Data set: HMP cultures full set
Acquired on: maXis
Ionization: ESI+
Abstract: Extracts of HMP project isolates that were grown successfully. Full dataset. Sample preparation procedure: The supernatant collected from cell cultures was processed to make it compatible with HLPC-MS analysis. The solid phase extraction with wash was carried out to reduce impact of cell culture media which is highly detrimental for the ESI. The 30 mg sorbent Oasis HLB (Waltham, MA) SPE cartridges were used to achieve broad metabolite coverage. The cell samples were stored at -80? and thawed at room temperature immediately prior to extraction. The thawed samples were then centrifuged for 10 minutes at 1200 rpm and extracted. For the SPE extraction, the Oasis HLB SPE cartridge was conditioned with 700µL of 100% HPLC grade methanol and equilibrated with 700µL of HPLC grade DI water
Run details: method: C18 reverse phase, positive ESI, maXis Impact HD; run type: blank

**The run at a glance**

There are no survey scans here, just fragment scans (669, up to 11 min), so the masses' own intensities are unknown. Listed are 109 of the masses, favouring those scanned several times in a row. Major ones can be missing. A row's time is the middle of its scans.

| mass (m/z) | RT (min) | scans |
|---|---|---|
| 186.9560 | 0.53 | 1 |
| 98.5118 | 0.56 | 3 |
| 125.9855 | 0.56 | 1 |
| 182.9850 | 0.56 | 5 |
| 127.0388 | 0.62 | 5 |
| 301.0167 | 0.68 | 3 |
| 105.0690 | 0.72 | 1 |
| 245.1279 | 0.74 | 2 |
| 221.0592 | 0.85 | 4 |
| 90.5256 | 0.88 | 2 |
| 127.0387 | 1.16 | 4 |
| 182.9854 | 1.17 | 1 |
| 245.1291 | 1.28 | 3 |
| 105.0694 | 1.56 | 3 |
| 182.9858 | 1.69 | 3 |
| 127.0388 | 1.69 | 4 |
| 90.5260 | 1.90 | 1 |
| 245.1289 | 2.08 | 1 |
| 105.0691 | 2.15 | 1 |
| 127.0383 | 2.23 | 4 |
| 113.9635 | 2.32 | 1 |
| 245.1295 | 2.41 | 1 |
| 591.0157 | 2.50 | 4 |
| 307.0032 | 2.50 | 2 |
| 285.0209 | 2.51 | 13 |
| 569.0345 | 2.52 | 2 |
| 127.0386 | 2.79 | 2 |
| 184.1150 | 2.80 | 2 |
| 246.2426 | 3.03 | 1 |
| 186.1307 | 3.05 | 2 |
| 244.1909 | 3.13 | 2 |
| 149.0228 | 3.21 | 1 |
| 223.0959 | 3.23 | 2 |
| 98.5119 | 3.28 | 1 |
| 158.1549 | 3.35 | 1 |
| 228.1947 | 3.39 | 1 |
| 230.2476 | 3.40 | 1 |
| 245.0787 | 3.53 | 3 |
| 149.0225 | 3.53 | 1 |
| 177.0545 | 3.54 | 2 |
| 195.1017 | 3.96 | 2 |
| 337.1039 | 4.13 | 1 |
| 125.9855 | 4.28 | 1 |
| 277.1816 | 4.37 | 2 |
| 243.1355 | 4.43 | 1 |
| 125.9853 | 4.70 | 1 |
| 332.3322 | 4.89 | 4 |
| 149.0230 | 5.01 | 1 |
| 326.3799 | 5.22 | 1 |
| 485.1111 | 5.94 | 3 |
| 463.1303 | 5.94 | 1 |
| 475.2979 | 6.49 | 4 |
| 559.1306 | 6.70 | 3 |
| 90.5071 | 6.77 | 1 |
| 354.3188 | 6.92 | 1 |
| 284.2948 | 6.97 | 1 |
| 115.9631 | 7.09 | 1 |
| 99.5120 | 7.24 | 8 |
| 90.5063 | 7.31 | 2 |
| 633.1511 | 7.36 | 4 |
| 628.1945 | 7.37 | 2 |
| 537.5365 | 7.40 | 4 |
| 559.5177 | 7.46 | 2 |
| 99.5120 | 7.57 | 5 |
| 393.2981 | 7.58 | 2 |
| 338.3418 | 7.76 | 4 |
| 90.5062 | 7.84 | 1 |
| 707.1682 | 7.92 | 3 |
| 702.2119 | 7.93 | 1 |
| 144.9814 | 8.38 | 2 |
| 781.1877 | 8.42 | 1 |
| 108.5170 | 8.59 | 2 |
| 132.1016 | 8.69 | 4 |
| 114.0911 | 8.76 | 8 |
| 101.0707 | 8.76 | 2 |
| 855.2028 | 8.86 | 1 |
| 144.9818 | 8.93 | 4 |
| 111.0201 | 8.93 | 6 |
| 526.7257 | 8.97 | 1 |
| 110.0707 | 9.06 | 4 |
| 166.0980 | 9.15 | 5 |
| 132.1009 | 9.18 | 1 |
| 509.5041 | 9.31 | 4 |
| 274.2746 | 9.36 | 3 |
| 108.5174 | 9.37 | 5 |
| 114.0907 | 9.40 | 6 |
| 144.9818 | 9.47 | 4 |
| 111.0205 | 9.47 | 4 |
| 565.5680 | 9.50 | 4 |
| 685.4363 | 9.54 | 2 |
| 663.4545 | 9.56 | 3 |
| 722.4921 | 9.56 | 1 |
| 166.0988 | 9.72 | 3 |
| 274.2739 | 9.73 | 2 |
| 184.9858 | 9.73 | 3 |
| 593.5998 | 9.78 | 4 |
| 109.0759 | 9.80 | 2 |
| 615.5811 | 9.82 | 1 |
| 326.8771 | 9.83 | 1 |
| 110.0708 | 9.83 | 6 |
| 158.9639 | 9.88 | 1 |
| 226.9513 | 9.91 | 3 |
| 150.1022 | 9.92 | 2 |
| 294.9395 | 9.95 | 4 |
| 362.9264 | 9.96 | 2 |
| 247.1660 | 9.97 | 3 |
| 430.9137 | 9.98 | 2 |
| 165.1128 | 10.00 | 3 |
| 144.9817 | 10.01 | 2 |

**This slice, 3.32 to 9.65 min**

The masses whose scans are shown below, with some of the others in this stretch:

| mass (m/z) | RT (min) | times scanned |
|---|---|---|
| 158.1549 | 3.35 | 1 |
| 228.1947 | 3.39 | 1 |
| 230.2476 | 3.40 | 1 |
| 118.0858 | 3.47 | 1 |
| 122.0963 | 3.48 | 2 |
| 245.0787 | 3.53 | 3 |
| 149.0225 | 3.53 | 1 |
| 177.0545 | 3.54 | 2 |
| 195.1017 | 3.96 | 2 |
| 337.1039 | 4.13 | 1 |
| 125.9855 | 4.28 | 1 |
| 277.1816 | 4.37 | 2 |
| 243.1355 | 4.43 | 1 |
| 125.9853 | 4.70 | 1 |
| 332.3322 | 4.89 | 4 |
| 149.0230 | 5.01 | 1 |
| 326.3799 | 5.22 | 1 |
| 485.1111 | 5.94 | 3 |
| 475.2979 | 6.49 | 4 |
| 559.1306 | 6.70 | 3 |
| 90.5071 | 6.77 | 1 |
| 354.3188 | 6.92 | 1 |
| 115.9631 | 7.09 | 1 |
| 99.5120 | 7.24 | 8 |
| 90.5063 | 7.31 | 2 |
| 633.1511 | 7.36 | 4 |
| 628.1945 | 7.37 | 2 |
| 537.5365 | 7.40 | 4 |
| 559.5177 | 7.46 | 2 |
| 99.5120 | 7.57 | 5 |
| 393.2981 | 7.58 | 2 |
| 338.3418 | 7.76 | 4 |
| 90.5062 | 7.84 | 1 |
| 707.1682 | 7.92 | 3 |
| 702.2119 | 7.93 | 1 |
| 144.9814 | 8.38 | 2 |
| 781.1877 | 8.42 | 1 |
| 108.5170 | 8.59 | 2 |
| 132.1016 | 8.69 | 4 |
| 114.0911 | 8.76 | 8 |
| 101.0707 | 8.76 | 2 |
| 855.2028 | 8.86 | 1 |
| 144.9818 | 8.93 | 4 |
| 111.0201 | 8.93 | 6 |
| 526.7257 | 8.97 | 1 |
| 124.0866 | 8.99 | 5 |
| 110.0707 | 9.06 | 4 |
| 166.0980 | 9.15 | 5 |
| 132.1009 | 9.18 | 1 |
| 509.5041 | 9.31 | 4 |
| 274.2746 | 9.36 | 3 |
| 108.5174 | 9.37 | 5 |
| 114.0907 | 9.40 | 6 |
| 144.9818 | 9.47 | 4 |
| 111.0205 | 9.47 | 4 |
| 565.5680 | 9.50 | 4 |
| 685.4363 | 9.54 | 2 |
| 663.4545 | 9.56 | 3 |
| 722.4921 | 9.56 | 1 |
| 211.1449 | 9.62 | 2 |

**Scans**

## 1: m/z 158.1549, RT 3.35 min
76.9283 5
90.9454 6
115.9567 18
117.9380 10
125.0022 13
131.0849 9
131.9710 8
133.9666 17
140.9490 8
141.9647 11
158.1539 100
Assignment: Tentative composition C9H20NO+. This scan alone may not settle the call.

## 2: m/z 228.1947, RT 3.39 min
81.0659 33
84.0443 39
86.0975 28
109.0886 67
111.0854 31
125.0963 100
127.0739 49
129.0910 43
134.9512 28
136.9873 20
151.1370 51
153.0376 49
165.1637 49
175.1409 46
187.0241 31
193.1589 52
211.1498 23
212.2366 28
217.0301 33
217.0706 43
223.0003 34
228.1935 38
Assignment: Tentative composition C13H26NO2+. This scan alone may not settle the call.

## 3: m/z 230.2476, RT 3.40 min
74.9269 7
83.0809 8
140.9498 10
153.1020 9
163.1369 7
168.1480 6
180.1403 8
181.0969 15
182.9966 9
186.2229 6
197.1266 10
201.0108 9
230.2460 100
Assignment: Tentative composition C14H32NO+.

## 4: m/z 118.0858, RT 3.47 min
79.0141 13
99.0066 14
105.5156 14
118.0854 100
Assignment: Composition C5H12NO2+; not identified further. This scan alone may not settle the call.

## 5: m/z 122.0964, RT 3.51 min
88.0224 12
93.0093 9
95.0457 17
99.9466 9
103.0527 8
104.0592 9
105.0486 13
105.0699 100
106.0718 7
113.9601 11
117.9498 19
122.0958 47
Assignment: Composition C8H12N+; not identified further. Likely class: Benzene and substituted derivatives. This scan alone may not settle the call.
Peak assignments: 105.0699 C8H9+; 122.0958 C8H12N+ (precursor)

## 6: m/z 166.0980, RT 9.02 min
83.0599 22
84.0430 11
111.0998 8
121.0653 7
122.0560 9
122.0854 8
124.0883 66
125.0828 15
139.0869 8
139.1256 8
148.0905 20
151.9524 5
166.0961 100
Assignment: Tentative composition C8H12N3O+. This scan alone may not settle the call.

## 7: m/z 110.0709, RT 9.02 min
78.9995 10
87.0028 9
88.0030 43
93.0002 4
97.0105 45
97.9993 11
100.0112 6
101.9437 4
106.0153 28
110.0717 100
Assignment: C5H8N3+; most likely C5H7N3 as [M+H]+. No structure assigned.

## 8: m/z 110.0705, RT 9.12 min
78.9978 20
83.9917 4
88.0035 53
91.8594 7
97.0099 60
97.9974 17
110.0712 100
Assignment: C5H8N3+; most likely C5H7N3 as [M+H]+. No structure assigned.

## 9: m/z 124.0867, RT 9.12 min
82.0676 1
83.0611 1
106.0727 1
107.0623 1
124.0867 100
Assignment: Composition C6H10N3+; not identified further.

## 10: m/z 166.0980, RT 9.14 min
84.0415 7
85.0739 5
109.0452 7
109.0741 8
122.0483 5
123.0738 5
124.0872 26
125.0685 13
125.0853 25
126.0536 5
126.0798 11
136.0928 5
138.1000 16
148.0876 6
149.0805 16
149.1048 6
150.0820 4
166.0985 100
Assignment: Neutral losses: H2O to 148.0876, C2H2O to 124.0872.

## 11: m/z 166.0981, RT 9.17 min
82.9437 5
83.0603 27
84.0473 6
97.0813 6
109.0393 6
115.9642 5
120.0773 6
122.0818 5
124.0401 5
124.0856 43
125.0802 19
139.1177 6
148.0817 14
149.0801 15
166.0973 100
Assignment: Tentative composition C8H12N3O+. This scan alone may not settle the call.

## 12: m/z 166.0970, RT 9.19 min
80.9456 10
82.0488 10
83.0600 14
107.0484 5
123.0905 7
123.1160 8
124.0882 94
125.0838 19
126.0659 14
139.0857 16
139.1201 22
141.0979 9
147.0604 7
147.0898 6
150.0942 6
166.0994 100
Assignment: Neutral losses: HCN to 139.0857. By mass alone: 83.0600 C4H7N2+. Ranked ion formulas (unconfirmed): C8H12N3O+ 0.39.

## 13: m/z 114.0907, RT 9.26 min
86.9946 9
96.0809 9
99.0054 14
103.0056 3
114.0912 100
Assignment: Tentative composition C6H12NO+.

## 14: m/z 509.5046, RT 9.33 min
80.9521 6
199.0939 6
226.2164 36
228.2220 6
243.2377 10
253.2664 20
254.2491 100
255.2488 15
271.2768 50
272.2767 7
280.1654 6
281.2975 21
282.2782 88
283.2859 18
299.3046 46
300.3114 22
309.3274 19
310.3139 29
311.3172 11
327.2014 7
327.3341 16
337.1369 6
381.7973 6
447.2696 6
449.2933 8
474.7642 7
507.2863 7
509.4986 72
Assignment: C32H65N2O2+; most likely C32H64N2O2 as [M+H]+. No structure assigned. Likely class: Fatty Acyls. This scan alone may not settle the call.
Ranked candidates for C32H64N2O2 [M+H]+: 0.45 N-[2-(tetradecanoylamino)ethyl]hexadecanamide, CCCCCCCCCCCCCCCC(=O)NCCNC(=O)CCCCCCCCCCCCC; 0.55 other
Peak assignments: 226.2164 C14H28NO+; 282.2782 C18H36NO+; 299.3046 C18H39N2O+; 309.3274 C20H41N2+; 327.3341 C20H43N2O+; 509.4986 C32H65N2O2+ (precursor)

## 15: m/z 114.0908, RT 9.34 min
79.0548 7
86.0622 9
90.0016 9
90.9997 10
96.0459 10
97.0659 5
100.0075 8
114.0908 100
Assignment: Tentative composition C6H12NO+.

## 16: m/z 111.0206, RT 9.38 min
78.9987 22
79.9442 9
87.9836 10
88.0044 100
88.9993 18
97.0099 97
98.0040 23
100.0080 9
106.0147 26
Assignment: Composition C2H8O3P+; not identified further. This scan alone may not settle the call. Some main peaks are unassigned, so the spectrum may be mixed.

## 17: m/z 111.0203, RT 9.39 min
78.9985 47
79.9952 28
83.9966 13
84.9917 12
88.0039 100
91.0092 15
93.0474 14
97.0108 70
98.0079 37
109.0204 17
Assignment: Tentative composition C2H8O3P+. This scan alone may not settle the call.

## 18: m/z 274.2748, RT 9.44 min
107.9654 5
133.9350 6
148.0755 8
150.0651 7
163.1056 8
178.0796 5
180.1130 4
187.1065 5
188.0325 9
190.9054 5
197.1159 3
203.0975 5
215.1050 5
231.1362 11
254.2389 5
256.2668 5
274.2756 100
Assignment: Composition C16H36NO2+; not identified further. This scan alone may not settle the call.

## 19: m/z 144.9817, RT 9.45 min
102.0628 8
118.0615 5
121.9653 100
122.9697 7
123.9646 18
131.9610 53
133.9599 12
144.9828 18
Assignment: Likely inorganic or metal-containing ion.

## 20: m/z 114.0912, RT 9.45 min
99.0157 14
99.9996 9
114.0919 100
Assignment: Composition C6H12NO+; not identified further. This scan alone may not settle the call.

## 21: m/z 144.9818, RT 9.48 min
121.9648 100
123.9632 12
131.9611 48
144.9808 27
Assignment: Likely inorganic or metal-containing ion.

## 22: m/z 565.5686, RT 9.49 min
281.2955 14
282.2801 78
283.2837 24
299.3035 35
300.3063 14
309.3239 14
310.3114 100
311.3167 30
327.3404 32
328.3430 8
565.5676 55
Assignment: Likely N-[2-(hexadecanoylamino)ethyl]octadecanamide, CCCCCCCCCCCCCCCCCC(=O)NCCNC(=O)CCCCCCCCCCCCCCC or a close isomer (C36H72N2O2, [M+H]+).
Peak assignments: 281.2955 C18H37N2+; 282.2801 C18H36NO+; 299.3035 C18H39N2O+; 309.3239 C20H41N2+; 310.3114 C20H40NO+; 565.5676 C36H73N2O2+ (precursor)

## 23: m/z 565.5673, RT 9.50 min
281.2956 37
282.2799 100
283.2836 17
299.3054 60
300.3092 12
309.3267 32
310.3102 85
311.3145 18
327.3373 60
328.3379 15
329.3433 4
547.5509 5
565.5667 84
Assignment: Likely N-[2-(hexadecanoylamino)ethyl]octadecanamide, CCCCCCCCCCCCCCCCCC(=O)NCCNC(=O)CCCCCCCCCCCCCCC or a close isomer (C36H72N2O2, [M+H]+).
Peak assignments: 281.2956 C18H37N2+; 282.2799 C18H36NO+; 299.3054 C18H39N2O+; 309.3267 C20H41N2+; 310.3102 C20H40NO+; 327.3373 C20H43N2O+; 547.5509 C36H71N2O+; 565.5667 C36H73N2O2+ (precursor)

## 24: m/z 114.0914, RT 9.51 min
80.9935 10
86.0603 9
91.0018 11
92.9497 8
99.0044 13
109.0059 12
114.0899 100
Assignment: Composition C6H12NO+; not identified further. This scan alone may not settle the call.

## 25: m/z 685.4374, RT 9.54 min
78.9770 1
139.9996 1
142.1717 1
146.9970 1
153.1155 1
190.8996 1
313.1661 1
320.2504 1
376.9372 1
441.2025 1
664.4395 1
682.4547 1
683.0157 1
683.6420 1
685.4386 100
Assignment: Tentative composition C42H63NaO4P+. This scan alone may not settle the call.

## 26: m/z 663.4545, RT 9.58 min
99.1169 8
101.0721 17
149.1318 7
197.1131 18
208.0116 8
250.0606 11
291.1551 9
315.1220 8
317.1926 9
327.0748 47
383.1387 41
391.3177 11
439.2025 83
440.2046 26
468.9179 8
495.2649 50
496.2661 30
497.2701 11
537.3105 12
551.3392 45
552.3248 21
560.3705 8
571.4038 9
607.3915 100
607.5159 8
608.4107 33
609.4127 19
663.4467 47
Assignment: C42H64O4P+; most likely C42H63O4P as [M+H]+. No structure assigned. Likely class: Organic phosphoric acids and derivatives.
Ranked candidates for C42H63O4P [M+H]+: 0.15 Tris(2,4-di-tert-butylphenyl)phosphate, CC(C)(C)c1ccc(OP(=O)(Oc2ccc(C(C)(C)C)cc2C(C)(C)C)Oc2ccc(C(C)(C)C)cc2C(C)(C)C)c(C(C)(C)C)c1; 0.03 tris(2,6-ditert-butylphenyl) phosphate, CC(C)(C)c1cccc(C(C)(C)C)c1OP(=O)(Oc1c(C(C)(C)C)cccc1C(C)(C)C)Oc1c(C(C)(C)C)cccc1C(C)(C)C; 0.82 other
Peak assignments: 99.1169 C7H15+; 149.1318 C11H17+; 327.0748 C18H16O4P+; 383.1387 C22H24O4P+; 439.2025 C26H32O4P+; 495.2649 C30H40O4P+; 537.3105 C33H46O4P+; 607.3915 C38H56O4P+; 663.4467 C42H64O4P+ (precursor)

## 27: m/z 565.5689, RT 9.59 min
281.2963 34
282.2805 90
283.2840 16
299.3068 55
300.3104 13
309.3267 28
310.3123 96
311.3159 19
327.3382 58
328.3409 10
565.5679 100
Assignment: Composition C36H73N2O2+; not identified further. Likely class: Fatty Acyls.
Peak assignments: 281.2963 C18H37N2+; 282.2805 C18H36NO+; 299.3068 C18H39N2O+; 309.3267 C20H41N2+; 327.3382 C20H43N2O+; 565.5679 C36H73N2O2+ (precursor)

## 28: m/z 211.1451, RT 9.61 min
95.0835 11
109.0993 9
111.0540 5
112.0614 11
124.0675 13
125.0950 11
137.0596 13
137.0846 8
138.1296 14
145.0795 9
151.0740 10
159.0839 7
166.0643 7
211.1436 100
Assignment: Tentative composition C11H19N2O2+. This scan alone may not settle the call.

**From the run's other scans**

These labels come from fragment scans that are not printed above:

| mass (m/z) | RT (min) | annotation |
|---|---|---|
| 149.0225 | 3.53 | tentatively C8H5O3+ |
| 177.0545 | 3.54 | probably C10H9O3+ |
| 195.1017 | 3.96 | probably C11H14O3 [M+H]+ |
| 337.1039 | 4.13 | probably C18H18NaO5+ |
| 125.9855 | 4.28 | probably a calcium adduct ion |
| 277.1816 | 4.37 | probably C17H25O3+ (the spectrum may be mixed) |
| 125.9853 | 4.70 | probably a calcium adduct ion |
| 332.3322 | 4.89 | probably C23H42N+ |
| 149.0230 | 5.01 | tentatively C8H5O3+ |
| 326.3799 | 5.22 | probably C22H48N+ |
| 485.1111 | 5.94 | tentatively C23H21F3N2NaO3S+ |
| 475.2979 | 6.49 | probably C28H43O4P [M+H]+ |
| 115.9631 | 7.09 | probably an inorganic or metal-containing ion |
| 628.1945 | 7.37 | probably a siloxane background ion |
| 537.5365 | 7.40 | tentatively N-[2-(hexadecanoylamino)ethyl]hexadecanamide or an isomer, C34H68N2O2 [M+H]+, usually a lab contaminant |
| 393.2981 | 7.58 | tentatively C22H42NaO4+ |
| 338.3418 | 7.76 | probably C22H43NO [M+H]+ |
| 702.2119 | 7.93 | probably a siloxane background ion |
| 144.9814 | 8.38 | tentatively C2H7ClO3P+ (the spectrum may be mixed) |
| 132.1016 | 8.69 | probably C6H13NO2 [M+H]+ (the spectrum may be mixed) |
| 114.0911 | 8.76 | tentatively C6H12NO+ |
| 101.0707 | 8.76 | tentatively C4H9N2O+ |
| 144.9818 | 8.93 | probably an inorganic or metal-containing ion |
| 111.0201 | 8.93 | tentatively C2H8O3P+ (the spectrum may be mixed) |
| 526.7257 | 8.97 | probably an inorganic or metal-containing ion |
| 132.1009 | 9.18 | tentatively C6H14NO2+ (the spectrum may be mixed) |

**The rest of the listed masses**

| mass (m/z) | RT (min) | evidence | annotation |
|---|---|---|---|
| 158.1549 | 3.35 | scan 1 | tentatively C9H20NO+ |
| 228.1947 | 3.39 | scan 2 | tentatively C13H26NO2+ |
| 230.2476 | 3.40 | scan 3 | tentatively C14H32NO+ |
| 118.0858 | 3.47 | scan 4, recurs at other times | probably C5H12NO2+ (perhaps background, or a peak's tail) |
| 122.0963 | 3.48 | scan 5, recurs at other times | probably C8H12N+ (perhaps background, or a peak's tail) |
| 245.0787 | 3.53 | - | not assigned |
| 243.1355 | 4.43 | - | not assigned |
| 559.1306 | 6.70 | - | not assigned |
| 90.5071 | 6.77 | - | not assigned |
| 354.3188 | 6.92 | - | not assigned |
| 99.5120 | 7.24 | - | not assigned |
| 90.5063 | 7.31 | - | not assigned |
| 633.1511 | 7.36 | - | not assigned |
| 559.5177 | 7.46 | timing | probably [M+Na]+ of the molecule that gives 537.5365 (tentatively N-[2-(hexadecanoylamino)ethyl]hexadecanamide or an isomer), usually a lab contaminant |
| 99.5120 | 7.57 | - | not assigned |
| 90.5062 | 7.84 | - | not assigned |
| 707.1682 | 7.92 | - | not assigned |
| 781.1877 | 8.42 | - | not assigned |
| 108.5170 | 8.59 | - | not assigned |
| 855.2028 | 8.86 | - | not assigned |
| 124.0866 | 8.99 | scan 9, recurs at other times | probably C6H10N3+ (perhaps background, or a peak's tail) |
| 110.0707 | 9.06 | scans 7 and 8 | probably C5H7N3 [M+H]+ |
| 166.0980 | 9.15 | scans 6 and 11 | tentatively C8H12N3O+ |
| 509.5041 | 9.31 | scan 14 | probably C32H64N2O2 [M+H]+ |
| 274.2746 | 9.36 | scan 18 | probably C16H36NO2+ |
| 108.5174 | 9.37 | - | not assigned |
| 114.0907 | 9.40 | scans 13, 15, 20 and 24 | tentatively C6H12NO+ |
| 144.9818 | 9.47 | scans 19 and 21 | probably an inorganic or metal-containing ion |
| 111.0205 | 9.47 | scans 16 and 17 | probably C2H8O3P+ (the spectrum may be mixed) |
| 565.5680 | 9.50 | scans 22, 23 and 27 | likely N-[2-(hexadecanoylamino)ethyl]octadecanamide or an isomer, C36H72N2O2 [M+H]+, usually a lab contaminant |
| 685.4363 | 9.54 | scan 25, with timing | probably [M+Na]+ of the molecule that gives 663.4545 (C42H63O4P) |
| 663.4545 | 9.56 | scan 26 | probably C42H63O4P [M+H]+ |
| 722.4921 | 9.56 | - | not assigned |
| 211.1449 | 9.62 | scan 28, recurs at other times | tentatively C11H19N2O2+ (perhaps background, or a peak's tail) |

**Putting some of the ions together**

- At 7.40 min, 2 masses probably come from one molecule, tentatively N-[2-(hexadecanoylamino)ethyl]hexadecanamide or an isomer (C34H68N2O2), usually a lab contaminant: 537.5365 [M+H]+ and 559.5177 [M+Na]+.
- At 9.56 min, 2 masses probably come from one molecule, C42H63O4P: 663.4545 [M+H]+ and 685.4363 [M+Na]+.